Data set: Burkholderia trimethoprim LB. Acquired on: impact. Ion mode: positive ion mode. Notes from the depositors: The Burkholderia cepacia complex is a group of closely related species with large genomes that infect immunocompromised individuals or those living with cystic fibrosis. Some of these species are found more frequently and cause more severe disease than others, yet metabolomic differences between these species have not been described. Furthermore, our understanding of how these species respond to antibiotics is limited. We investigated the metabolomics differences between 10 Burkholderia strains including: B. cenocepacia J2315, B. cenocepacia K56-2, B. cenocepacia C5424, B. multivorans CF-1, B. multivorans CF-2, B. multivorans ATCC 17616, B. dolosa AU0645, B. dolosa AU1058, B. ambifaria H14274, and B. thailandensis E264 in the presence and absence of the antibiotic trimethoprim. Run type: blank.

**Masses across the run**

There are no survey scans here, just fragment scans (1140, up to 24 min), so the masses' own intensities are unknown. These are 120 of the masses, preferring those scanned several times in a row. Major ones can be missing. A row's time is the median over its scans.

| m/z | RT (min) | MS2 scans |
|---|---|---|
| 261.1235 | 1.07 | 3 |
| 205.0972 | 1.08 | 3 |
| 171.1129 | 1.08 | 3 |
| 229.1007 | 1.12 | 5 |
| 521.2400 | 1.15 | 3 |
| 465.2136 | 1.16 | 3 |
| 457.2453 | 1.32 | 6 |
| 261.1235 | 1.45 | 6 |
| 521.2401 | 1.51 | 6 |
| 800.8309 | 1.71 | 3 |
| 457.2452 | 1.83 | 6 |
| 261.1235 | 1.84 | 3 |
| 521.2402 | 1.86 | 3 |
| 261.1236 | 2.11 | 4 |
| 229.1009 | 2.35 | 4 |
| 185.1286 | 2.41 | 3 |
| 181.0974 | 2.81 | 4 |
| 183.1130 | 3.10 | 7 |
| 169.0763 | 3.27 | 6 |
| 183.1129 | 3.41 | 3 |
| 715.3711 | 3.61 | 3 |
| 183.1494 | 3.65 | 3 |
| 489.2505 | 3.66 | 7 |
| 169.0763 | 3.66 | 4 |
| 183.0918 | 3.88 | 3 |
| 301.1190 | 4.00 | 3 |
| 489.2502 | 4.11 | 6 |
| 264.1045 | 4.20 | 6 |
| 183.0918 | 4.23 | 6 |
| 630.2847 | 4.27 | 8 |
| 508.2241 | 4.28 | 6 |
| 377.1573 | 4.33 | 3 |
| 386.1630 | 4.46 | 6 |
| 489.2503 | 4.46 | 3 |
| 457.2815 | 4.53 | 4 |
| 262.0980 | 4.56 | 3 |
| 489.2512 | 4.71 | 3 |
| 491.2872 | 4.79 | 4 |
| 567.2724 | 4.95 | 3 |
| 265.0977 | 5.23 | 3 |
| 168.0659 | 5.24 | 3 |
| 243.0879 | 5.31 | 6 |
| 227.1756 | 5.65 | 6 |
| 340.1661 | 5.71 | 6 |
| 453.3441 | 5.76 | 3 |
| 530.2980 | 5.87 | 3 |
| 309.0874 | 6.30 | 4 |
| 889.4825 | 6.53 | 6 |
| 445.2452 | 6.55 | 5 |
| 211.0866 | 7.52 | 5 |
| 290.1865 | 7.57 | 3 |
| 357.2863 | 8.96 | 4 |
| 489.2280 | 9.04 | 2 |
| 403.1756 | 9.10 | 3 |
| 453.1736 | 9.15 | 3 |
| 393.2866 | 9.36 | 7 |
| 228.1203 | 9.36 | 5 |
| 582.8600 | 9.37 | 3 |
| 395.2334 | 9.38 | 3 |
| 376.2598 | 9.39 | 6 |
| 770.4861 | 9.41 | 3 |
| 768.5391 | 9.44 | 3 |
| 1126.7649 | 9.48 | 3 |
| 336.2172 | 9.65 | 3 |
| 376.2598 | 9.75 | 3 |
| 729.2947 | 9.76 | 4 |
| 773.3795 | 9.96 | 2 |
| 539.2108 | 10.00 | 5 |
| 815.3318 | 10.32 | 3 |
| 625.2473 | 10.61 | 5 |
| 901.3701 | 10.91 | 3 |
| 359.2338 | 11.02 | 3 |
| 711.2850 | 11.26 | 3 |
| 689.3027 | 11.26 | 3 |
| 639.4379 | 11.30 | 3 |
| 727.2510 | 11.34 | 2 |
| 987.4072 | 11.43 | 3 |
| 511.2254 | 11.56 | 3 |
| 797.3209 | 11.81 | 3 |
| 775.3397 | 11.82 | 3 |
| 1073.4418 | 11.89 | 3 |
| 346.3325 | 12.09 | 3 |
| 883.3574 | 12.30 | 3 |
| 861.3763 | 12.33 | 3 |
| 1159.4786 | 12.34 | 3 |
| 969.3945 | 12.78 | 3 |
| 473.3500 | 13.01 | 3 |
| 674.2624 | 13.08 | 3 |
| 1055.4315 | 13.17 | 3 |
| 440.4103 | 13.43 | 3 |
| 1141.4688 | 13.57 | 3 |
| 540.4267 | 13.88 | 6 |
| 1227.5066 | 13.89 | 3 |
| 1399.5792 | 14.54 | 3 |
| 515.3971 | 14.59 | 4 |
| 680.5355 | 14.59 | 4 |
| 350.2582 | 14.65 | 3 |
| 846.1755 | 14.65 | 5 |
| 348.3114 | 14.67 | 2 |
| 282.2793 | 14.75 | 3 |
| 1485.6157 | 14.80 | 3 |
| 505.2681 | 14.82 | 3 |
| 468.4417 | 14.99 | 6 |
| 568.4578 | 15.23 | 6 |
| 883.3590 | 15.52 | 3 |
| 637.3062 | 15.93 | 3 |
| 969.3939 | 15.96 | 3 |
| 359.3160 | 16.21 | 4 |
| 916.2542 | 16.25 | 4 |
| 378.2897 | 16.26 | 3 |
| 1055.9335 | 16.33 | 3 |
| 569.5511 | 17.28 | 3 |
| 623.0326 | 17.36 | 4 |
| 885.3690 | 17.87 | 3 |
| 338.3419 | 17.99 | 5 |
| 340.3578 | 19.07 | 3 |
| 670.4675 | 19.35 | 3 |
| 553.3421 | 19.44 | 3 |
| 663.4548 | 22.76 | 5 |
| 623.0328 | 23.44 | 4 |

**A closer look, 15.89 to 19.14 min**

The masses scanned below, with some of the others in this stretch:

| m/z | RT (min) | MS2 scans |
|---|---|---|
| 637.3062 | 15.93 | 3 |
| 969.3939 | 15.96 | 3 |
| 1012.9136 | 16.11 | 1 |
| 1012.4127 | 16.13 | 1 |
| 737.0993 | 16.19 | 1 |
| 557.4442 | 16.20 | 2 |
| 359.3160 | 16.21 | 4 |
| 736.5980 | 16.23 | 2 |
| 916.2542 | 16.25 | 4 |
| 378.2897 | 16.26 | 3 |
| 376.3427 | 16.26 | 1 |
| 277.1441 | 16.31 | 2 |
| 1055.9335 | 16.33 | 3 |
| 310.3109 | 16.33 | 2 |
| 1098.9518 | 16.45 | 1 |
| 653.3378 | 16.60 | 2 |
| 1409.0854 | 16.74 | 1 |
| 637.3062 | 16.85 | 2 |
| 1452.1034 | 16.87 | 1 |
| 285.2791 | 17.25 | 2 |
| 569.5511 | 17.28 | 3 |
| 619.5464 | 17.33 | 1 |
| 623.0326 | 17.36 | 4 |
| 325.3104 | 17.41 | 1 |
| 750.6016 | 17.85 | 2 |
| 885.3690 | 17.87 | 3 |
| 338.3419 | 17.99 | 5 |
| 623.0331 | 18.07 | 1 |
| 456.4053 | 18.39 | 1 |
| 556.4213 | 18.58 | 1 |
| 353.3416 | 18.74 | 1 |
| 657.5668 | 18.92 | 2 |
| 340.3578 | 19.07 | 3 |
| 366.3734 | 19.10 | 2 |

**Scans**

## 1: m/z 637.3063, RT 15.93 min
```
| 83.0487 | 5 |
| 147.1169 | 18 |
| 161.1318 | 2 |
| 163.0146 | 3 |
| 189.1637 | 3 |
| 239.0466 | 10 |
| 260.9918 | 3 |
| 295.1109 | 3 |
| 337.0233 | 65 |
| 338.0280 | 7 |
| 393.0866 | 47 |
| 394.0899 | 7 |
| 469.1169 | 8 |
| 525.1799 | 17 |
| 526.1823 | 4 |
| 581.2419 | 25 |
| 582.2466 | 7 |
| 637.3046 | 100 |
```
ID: Ion formula probably C33H51O8P2+.
Possible structures for C33H50O8P2 [M+H]+ (probability):
- CC(C)(C)c1ccc(OP2(=O)OCC3(CO2)COP(=O)(Oc2ccc(C(C)(C)C)cc2C(C)(C)C)OC3)c(C(C)(C)C)c1 (0.47)
- none of these (0.53)
Peaks:
- 637.3046: C33H51O8P2+ (precursor)
- 581.2419: C29H43O8P2+ loss of C4H8
- 525.1799: C25H35O8P2+
- 469.1169: C21H27O8P2+
- 393.0866: C15H23O8P2+
- 337.0233: C11H15O8P2+
- 295.1109: C22H15O+
- 260.9918: C5H11O8P2+
- 239.0466: C11H12O4P+
- 189.1637: C14H21+
- 163.0146: C5H8O4P+
- 147.1169: C11H15+
- 83.0487: C5H7O+

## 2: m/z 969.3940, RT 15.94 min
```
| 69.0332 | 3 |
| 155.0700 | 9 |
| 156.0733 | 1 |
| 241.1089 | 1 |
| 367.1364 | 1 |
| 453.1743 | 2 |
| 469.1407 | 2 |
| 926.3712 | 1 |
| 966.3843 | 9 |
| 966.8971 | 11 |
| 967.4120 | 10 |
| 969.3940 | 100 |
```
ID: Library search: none. Formula: undetermined. By mass alone: 155.0700 C8H11O3+, 69.0332 C4H5O+.

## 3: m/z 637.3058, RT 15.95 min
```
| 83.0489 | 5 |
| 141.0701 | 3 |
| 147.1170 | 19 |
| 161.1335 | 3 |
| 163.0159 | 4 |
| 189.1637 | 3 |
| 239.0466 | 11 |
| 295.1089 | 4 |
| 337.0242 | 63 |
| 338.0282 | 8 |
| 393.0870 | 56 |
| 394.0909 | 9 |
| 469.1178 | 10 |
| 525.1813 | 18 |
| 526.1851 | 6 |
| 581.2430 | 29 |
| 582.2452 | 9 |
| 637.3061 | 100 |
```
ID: Ion formula probably C33H51O8P2+.
Possible structures for C33H50O8P2 [M+H]+ (probability):
- CC(C)(C)c1ccc(OP2(=O)OCC3(CO2)COP(=O)(Oc2ccc(C(C)(C)C)cc2C(C)(C)C)OC3)c(C(C)(C)C)c1 (0.47)
- none of these (0.53)
Peaks:
- 637.3061: C33H51O8P2+ (precursor)
- 581.2430: C29H43O8P2+ loss of C4H8
- 525.1813: C25H35O8P2+
- 469.1178: C21H27O8P2+
- 393.0870: C15H23O8P2+
- 337.0242: C11H15O8P2+
- 295.1089: C15H20O4P+
- 239.0466: C11H12O4P+
- 189.1637: C14H21+
- 163.0159: C5H8O4P+
- 147.1170: C11H15+
- 141.0701: C11H9+
- 83.0489: C5H7O+

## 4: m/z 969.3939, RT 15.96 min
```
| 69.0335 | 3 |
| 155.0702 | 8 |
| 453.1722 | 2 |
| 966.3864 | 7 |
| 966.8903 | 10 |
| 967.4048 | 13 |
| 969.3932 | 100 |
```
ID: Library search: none. Formula: undetermined. By mass alone: 155.0702 C8H11O3+, 69.0335 C4H5O+.

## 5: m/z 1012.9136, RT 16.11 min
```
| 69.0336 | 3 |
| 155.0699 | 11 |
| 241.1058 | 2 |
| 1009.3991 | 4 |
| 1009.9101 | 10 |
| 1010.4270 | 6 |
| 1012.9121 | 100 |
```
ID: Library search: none. Formula: undetermined. By mass alone: 155.0699 C8H11O3+, 69.0336 C4H5O+.

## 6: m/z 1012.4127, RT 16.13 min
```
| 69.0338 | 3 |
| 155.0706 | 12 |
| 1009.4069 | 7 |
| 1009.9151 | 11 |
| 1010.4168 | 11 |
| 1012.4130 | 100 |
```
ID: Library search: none. Formula: undetermined. By mass alone: 155.0706 C8H11O3+, 69.0338 C4H5O+.

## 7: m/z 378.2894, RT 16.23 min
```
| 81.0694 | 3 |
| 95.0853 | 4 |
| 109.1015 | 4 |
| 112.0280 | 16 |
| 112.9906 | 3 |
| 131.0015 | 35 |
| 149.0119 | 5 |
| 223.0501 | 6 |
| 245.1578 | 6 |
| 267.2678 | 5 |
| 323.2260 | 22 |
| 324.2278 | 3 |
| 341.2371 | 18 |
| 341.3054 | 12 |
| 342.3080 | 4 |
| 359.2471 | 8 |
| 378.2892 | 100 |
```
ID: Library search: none. Formula: undetermined. By mass alone: 109.1015 C8H13+, 95.0853 C7H11+, 81.0694 C6H9+.

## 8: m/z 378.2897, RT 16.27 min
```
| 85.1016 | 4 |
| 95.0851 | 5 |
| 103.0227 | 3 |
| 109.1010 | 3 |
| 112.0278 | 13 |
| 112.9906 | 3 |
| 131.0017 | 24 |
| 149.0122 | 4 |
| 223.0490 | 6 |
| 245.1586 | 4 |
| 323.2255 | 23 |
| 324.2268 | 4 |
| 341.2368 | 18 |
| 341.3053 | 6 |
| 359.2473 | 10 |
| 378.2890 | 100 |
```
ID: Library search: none. Formula: undetermined. By mass alone: 109.1010 C8H13+, 95.0851 C7H11+, 85.1016 C6H13+.

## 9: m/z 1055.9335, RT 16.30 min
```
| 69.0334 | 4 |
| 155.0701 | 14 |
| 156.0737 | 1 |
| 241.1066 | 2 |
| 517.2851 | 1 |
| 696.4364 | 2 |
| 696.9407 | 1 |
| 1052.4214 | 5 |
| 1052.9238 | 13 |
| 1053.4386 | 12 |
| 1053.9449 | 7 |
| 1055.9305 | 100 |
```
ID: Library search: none. Formula: undetermined. By mass alone: 155.0701 C8H11O3+, 69.0334 C4H5O+.

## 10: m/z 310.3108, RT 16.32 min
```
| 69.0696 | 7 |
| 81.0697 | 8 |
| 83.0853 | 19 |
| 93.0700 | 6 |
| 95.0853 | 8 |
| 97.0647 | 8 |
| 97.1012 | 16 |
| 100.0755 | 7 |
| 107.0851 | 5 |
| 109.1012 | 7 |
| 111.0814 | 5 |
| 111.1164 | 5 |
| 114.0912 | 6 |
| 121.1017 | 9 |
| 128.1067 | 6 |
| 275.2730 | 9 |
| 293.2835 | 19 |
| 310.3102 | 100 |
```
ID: C20H40NO+; most likely C20H39NO as [M+H]+. No structure assigned.
Peaks:
- 310.3102: C20H40NO+ (precursor)
- 293.2835: C20H37O+ loss of NH3
- 275.2730: C20H35+ loss of H2O + NH3
- 128.1067: C7H14NO+
- 121.1017: C9H13+
- 114.0912: C6H12NO+
- 111.1164: C8H15+
- 109.1012: C8H13+
- 107.0851: C8H11+
- 100.0755: C5H10NO+
- 97.1012: C7H13+
- 97.0647: C6H9O+
- 95.0853: C7H11+
- 93.0700: C7H9+
- 83.0853: C6H11+
- 81.0697: C6H9+
- 69.0696: C5H9+

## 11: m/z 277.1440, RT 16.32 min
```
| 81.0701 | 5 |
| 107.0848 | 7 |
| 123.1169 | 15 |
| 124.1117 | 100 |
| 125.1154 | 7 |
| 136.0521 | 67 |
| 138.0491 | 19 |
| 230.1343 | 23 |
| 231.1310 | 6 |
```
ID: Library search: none. Formula: undetermined. By mass alone: 124.1117 C8H14N+, 123.1169 C9H15+, 81.0701 C6H9+.

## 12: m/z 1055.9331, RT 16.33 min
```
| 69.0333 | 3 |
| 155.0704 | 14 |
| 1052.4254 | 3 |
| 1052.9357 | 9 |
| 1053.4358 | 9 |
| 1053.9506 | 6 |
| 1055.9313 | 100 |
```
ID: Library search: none. Formula: undetermined. By mass alone: 155.0704 C8H11O3+, 69.0333 C4H5O+.

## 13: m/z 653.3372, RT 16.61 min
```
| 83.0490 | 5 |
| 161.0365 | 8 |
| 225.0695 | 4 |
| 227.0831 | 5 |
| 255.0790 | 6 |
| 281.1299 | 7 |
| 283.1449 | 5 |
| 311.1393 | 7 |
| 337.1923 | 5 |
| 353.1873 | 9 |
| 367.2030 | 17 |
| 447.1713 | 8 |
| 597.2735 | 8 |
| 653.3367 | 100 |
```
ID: Ion formula probably C34H55O8P2+.
Peaks:
- 653.3367: C34H55O8P2+ (precursor)
- 597.2735: C30H47O8P2+ loss of C4H8
- 367.2030: C20H32O4P+
- 353.1873: C19H30O4P+
- 337.1923: C19H30O3P+
- 311.1393: C16H24O4P+
- 283.1449: C15H24O3P+
- 281.1299: C15H22O3P+
- 227.0831: C11H16O3P+
- 161.0365: C6H10O3P+
- 83.0490: C5H7O+

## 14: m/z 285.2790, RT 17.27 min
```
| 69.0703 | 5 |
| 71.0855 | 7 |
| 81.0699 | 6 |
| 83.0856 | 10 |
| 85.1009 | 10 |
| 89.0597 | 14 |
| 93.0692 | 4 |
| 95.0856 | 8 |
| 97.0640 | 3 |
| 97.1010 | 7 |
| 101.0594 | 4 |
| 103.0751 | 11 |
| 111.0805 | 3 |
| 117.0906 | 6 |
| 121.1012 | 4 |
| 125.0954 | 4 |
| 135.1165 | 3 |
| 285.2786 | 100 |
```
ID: The ion is C18H37O2+. Likely class: Fatty Acyls.
Peaks:
- 285.2786: C18H37O2+ (precursor)
- 135.1165: C10H15+
- 125.0954: C8H13O+
- 121.1012: C9H13+
- 117.0906: C6H13O2+
- 111.0805: C7H11O+
- 103.0751: C5H11O2+
- 101.0594: C5H9O2+
- 97.1010: C7H13+
- 97.0640: C6H9O+
- 95.0856: C7H11+
- 93.0692: C7H9+
- 85.1009: C6H13+
- 83.0856: C6H11+
- 81.0699: C6H9+
- 71.0855: C5H11+
- 69.0703: C5H9+

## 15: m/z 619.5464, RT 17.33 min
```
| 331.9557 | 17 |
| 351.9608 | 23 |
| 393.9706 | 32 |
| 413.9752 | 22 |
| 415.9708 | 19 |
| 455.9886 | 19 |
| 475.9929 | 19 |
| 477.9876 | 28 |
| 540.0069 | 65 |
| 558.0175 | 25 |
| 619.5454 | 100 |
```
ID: Likely inorganic or metal-containing ion.

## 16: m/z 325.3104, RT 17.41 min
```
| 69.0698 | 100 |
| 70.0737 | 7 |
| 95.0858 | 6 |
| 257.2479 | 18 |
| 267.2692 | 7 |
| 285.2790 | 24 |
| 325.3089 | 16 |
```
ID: C21H41O2+; most likely C21H40O2 as [M+H]+. No structure assigned. Likely class: Fatty Acyls.
Possible structures for C21H40O2 [M+H]+ (probability):
- 3-Methyl-3-butenyl hexadecanoate, C=C(C)CCOC(=O)CCCCCCCCCCCCCCC (0.23)
- 2-methylbut-1-enyl hexadecanoate, CCCCCCCCCCCCCCCC(=O)OC=C(C)CC (0.04)
- none of these (0.73)
Peaks:
- 325.3089: C21H41O2+ (precursor)
- 285.2790: C18H37O2+ loss of C3H4
- 257.2479: C16H33O2+ loss of C5H8
- 95.0858: C7H11+
- 69.0698: C5H9+

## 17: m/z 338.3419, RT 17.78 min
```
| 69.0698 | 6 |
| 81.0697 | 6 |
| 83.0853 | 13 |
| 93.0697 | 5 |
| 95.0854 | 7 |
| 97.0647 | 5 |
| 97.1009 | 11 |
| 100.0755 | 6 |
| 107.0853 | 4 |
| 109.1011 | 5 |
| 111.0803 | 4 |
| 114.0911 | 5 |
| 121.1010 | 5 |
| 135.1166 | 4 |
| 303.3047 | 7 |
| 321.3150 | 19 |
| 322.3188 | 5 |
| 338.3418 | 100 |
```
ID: C22H44NO+; most likely C22H43NO as [M+H]+. No structure assigned.
Peaks:
- 338.3418: C22H44NO+ (precursor)
- 321.3150: C22H41O+ loss of NH3
- 303.3047: C22H39+ loss of H2O + NH3
- 135.1166: C10H15+
- 121.1010: C9H13+
- 114.0911: C6H12NO+
- 111.0803: C7H11O+
- 109.1011: C8H13+
- 107.0853: C8H11+
- 100.0755: C5H10NO+
- 97.1009: C7H13+
- 97.0647: C6H9O+
- 95.0854: C7H11+
- 93.0697: C7H9+
- 83.0853: C6H11+
- 81.0697: C6H9+
- 69.0698: C5H9+

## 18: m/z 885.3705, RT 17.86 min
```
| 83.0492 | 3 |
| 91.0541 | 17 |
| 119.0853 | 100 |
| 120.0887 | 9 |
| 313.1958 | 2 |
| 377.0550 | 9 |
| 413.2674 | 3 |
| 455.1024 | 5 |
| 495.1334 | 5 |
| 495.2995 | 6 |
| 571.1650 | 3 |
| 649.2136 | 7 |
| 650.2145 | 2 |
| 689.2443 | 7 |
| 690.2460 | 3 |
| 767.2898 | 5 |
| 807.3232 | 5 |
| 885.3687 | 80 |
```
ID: [M+H]+ of C53H58O8P2; best candidate, uncertain: CC(C)(c1ccccc1)c1ccc(OP2(=O)OCC3(CO2)COP(=O)(Oc2ccc(C(C)(C)c4ccccc4)cc2C(C)(C)c2ccccc2)OC3)c(C(C)(C)c2ccccc2)c1. A better scan would help confirm this.
Possible structures for C53H58O8P2 [M+H]+ (probability):
- CC(C)(c1ccccc1)c1ccc(OP2(=O)OCC3(CO2)COP(=O)(Oc2ccc(C(C)(C)c4ccccc4)cc2C(C)(C)c2ccccc2)OC3)c(C(C)(C)c2ccccc2)c1 (0.52)
- none of these (0.48)
Peaks:
- 885.3687: C53H59O8P2+ (precursor)
- 807.3232: C47H53O8P2+ loss of C6H6
- 649.2136: C42H34O5P+
- 377.0550: C14H19O8P2+
- 119.0853: C9H11+
- 91.0541: C7H7+

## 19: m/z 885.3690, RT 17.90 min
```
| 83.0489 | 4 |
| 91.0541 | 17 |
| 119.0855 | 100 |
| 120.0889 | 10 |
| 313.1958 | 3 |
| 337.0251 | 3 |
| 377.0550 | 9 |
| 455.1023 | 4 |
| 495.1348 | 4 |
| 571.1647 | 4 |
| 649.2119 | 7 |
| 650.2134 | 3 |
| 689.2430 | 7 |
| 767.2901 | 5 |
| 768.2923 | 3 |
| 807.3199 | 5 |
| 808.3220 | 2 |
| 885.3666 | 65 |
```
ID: [M+H]+ of C53H58O8P2; best candidate, uncertain: CC(C)(c1ccccc1)c1ccc(OP2(=O)OCC3(CO2)COP(=O)(Oc2ccc(C(C)(C)c4ccccc4)cc2C(C)(C)c2ccccc2)OC3)c(C(C)(C)c2ccccc2)c1. A better scan would help confirm this.
Possible structures for C53H58O8P2 [M+H]+ (probability):
- CC(C)(c1ccccc1)c1ccc(OP2(=O)OCC3(CO2)COP(=O)(Oc2ccc(C(C)(C)c4ccccc4)cc2C(C)(C)c2ccccc2)OC3)c(C(C)(C)c2ccccc2)c1 (0.52)
- none of these (0.48)
Peaks:
- 885.3666: C53H59O8P2+ (precursor)
- 807.3199: C47H53O8P2+ loss of C6H6
- 495.1348: C30H24O5P+
- 377.0550: C14H19O8P2+
- 119.0855: C9H11+
- 91.0541: C7H7+

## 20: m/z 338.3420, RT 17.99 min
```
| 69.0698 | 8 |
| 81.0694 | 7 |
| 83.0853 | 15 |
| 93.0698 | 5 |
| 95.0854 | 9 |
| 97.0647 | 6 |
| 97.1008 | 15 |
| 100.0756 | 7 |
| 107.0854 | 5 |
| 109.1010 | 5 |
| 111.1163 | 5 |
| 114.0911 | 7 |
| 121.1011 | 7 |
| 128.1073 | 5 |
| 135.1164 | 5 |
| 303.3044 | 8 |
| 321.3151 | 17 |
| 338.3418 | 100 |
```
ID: C22H44NO+; most likely C22H43NO as [M+H]+. No structure assigned.
Peaks:
- 338.3418: C22H44NO+ (precursor)
- 321.3151: C22H41O+ loss of NH3
- 303.3044: C22H39+ loss of H2O + NH3
- 135.1164: C10H15+
- 128.1073: C7H14NO+
- 121.1011: C9H13+
- 114.0911: C6H12NO+
- 111.1163: C8H15+
- 109.1010: C8H13+
- 107.0854: C8H11+
- 100.0756: C5H10NO+
- 97.1008: C7H13+
- 97.0647: C6H9O+
- 95.0854: C7H11+
- 93.0698: C7H9+
- 83.0853: C6H11+
- 81.0694: C6H9+
- 69.0698: C5H9+

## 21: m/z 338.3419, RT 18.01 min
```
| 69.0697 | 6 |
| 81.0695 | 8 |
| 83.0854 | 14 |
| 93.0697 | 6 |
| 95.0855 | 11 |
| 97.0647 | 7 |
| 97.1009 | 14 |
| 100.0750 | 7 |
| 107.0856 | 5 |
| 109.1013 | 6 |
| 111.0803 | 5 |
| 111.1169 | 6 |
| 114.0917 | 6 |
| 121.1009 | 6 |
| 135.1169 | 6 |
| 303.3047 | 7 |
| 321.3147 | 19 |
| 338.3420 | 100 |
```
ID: C22H44NO+; most likely C22H43NO as [M+H]+. No structure assigned.
Peaks:
- 338.3420: C22H44NO+ (precursor)
- 321.3147: C22H41O+ loss of NH3
- 303.3047: C22H39+ loss of H2O + NH3
- 135.1169: C10H15+
- 121.1009: C9H13+
- 114.0917: C6H12NO+
- 111.1169: C8H15+
- 111.0803: C7H11O+
- 109.1013: C8H13+
- 107.0856: C8H11+
- 100.0750: C5H10NO+
- 97.1009: C7H13+
- 97.0647: C6H9O+
- 95.0855: C7H11+
- 93.0697: C7H9+
- 83.0854: C6H11+
- 81.0695: C6H9+
- 69.0697: C5H9+

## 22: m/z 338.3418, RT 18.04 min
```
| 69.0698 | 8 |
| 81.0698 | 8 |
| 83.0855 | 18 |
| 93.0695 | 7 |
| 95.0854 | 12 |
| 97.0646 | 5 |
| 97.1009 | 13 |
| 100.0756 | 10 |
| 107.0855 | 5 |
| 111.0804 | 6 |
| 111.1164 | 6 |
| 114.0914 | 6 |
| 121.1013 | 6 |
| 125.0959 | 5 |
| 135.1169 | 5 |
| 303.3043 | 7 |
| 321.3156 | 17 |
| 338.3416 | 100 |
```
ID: C22H44NO+; most likely C22H43NO as [M+H]+. No structure assigned.
Peaks:
- 338.3416: C22H44NO+ (precursor)
- 321.3156: C22H41O+ loss of NH3
- 303.3043: C22H39+ loss of H2O + NH3
- 135.1169: C10H15+
- 125.0959: C8H13O+
- 121.1013: C9H13+
- 114.0914: C6H12NO+
- 111.1164: C8H15+
- 111.0804: C7H11O+
- 107.0855: C8H11+
- 100.0756: C5H10NO+
- 97.1009: C7H13+
- 97.0646: C6H9O+
- 95.0854: C7H11+
- 93.0695: C7H9+
- 83.0855: C6H11+
- 81.0698: C6H9+
- 69.0698: C5H9+

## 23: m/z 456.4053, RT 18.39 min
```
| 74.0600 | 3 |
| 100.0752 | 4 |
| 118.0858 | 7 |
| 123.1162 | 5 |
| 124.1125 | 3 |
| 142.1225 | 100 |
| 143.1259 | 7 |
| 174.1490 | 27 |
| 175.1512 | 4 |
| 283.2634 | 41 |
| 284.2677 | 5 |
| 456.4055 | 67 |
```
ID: Ion formula probably C27H54NO4+.
Peaks:
- 456.4055: C27H54NO4+ (precursor)
- 283.2634: C18H35O2+
- 174.1490: C9H20NO2+
- 142.1225: C8H16NO+
- 123.1162: C9H15+
- 118.0858: C5H12NO2+

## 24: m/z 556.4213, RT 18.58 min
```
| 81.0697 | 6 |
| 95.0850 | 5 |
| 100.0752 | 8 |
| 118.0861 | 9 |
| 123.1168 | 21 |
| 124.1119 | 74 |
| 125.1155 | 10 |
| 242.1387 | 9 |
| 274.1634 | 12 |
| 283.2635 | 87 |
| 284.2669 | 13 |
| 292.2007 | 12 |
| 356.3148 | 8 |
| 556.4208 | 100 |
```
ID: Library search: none. Candidate ion formulas, none certain: C31H58NO7+, score 0.76. Under C31H58NO7+: fragment formulas: 356.3148 C21H42NO3+, 283.2635 C18H35O2+, 242.1387 C12H20NO4+, 124.1119 C8H14N+, 123.1168 C9H15+, 118.0861 C5H12NO2+, 100.0752 C5H10NO+, 95.0850 C7H11+, 81.0697 C6H9+.

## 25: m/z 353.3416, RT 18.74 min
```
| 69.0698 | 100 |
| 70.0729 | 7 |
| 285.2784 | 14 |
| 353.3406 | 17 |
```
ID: The ion is C23H45O2+.
Peaks:
- 353.3406: C23H45O2+ (precursor)
- 285.2784: C18H37O2+ loss of C5H8
- 69.0698: C5H9+

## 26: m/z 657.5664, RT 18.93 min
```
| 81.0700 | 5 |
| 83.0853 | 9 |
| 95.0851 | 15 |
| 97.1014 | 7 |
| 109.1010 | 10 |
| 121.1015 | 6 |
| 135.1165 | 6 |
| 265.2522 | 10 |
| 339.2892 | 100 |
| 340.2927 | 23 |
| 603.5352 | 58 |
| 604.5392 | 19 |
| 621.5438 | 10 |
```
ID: Ion formula probably C39H77O7+.
Peaks:
- 621.5438: C39H73O5+ loss of 2 H2O
- 603.5352: C39H71O4+ loss of 3 H2O
- 339.2892: C21H39O3+
- 265.2522: C18H33O+
- 135.1165: C10H15+
- 121.1015: C9H13+
- 109.1010: C8H13+
- 97.1014: C7H13+
- 95.0851: C7H11+
- 83.0853: C6H11+
- 81.0700: C6H9+

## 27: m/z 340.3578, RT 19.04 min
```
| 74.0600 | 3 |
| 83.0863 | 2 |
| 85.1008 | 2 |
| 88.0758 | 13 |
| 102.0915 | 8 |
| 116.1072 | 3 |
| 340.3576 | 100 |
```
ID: [M+H]+ of C22H45NO; a weak lead is Docosanamide, CCCCCCCCCCCCCCCCCCCCCC(N)=O or something close to it.
Peaks:
- 340.3576: C22H46NO+ (precursor)
- 116.1072: C6H14NO+
- 102.0915: C5H12NO+
- 88.0758: C4H10NO+
- 85.1008: C6H13+
- 83.0863: C6H11+
- 74.0600: C3H8NO+

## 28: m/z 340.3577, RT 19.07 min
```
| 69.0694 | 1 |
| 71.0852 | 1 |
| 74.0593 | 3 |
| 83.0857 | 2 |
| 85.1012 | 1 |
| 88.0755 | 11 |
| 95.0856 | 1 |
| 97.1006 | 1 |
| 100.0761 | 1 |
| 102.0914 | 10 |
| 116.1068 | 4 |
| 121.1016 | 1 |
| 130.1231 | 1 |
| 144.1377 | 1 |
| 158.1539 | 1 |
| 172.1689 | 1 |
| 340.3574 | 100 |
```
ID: [M+H]+ of C22H45NO; a weak lead is Docosanamide, CCCCCCCCCCCCCCCCCCCCCC(N)=O or something close to it. Likely class: Fatty Acyls.
Peaks:
- 340.3574: C22H46NO+ (precursor)
- 172.1689: C10H22NO+
- 158.1539: C9H20NO+
- 144.1377: C8H18NO+
- 130.1231: C7H16NO+
- 121.1016: C9H13+
- 116.1068: C6H14NO+
- 102.0914: C5H12NO+
- 100.0761: C5H10NO+
- 97.1006: C7H13+
- 95.0856: C7H11+
- 88.0755: C4H10NO+
- 85.1012: C6H13+
- 83.0857: C6H11+
- 74.0593: C3H8NO+
- 71.0852: C5H11+
- 69.0694: C5H9+

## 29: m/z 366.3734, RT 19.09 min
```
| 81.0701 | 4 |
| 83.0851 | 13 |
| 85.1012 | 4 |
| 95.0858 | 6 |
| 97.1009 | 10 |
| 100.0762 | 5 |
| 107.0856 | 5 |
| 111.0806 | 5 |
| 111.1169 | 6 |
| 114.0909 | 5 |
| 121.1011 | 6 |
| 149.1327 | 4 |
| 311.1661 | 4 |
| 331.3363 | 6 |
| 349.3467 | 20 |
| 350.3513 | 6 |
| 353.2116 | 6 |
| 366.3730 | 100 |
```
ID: A weak lead: FA 24:1 amide, C24H47NO, [M+H]+.
Peaks:
- 366.3730: C24H48NO+ (precursor)
- 349.3467: C24H45O+ loss of NH3
- 331.3363: C24H43+ loss of H2O + NH3
- 149.1327: C11H17+
- 121.1011: C9H13+
- 114.0909: C6H12NO+
- 111.1169: C8H15+
- 111.0806: C7H11O+
- 107.0856: C8H11+
- 100.0762: C5H10NO+
- 97.1009: C7H13+
- 95.0858: C7H11+
- 85.1012: C6H13+
- 83.0851: C6H11+
- 81.0701: C6H9+

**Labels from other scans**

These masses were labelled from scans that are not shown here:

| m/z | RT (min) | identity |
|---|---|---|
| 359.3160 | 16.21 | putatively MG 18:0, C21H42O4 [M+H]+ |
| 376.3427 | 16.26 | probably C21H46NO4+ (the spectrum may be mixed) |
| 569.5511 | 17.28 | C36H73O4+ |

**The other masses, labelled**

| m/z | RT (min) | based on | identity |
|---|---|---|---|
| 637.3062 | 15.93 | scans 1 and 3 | tentatively C33H51O8P2+ |
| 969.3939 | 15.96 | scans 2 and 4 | unknown |
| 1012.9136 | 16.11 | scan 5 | unknown |
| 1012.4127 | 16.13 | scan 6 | unknown |
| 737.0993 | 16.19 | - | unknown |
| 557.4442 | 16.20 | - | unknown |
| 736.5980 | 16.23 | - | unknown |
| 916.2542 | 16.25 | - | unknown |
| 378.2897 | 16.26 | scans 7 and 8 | unknown |
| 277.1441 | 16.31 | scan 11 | unknown |
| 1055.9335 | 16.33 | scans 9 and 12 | unknown |
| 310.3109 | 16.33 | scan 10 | probably C20H39NO [M+H]+ |
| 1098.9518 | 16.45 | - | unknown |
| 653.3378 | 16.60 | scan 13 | tentatively C34H55O8P2+ |
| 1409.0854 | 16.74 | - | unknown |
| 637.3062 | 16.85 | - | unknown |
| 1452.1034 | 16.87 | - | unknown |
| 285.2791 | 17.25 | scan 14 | C18H37O2+ |
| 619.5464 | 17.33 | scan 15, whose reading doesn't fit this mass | unknown |
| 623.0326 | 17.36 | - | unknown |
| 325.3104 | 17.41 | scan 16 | probably C21H40O2 [M+H]+ |
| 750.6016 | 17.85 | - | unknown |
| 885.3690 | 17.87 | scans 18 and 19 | tentatively CC(C)(c1ccccc1)c1ccc(OP2(=O)OCC3(CO2)COP(=O)(Oc2ccc(C(C)(C)c4ccccc4)cc2C(C)(C)c2ccccc2)OC3)c(C(C)(C)c2ccccc2)c1, C53H58O8P2 [M+H]+, usually a lab contaminant |
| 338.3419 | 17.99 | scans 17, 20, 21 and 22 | probably C22H43NO [M+H]+ |
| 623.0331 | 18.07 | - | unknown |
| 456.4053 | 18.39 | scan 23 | tentatively C27H54NO4+ |
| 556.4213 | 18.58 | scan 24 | unknown |
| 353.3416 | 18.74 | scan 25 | C23H45O2+ |
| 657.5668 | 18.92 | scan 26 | tentatively C39H77O7+ |
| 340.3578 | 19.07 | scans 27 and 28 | tentatively Docosanamide or an isomer, C22H45NO [M+H]+, usually a lab contaminant |
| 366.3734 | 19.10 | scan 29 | tentatively FA 24:1 amide, C24H47NO [M+H]+, usually a lab contaminant |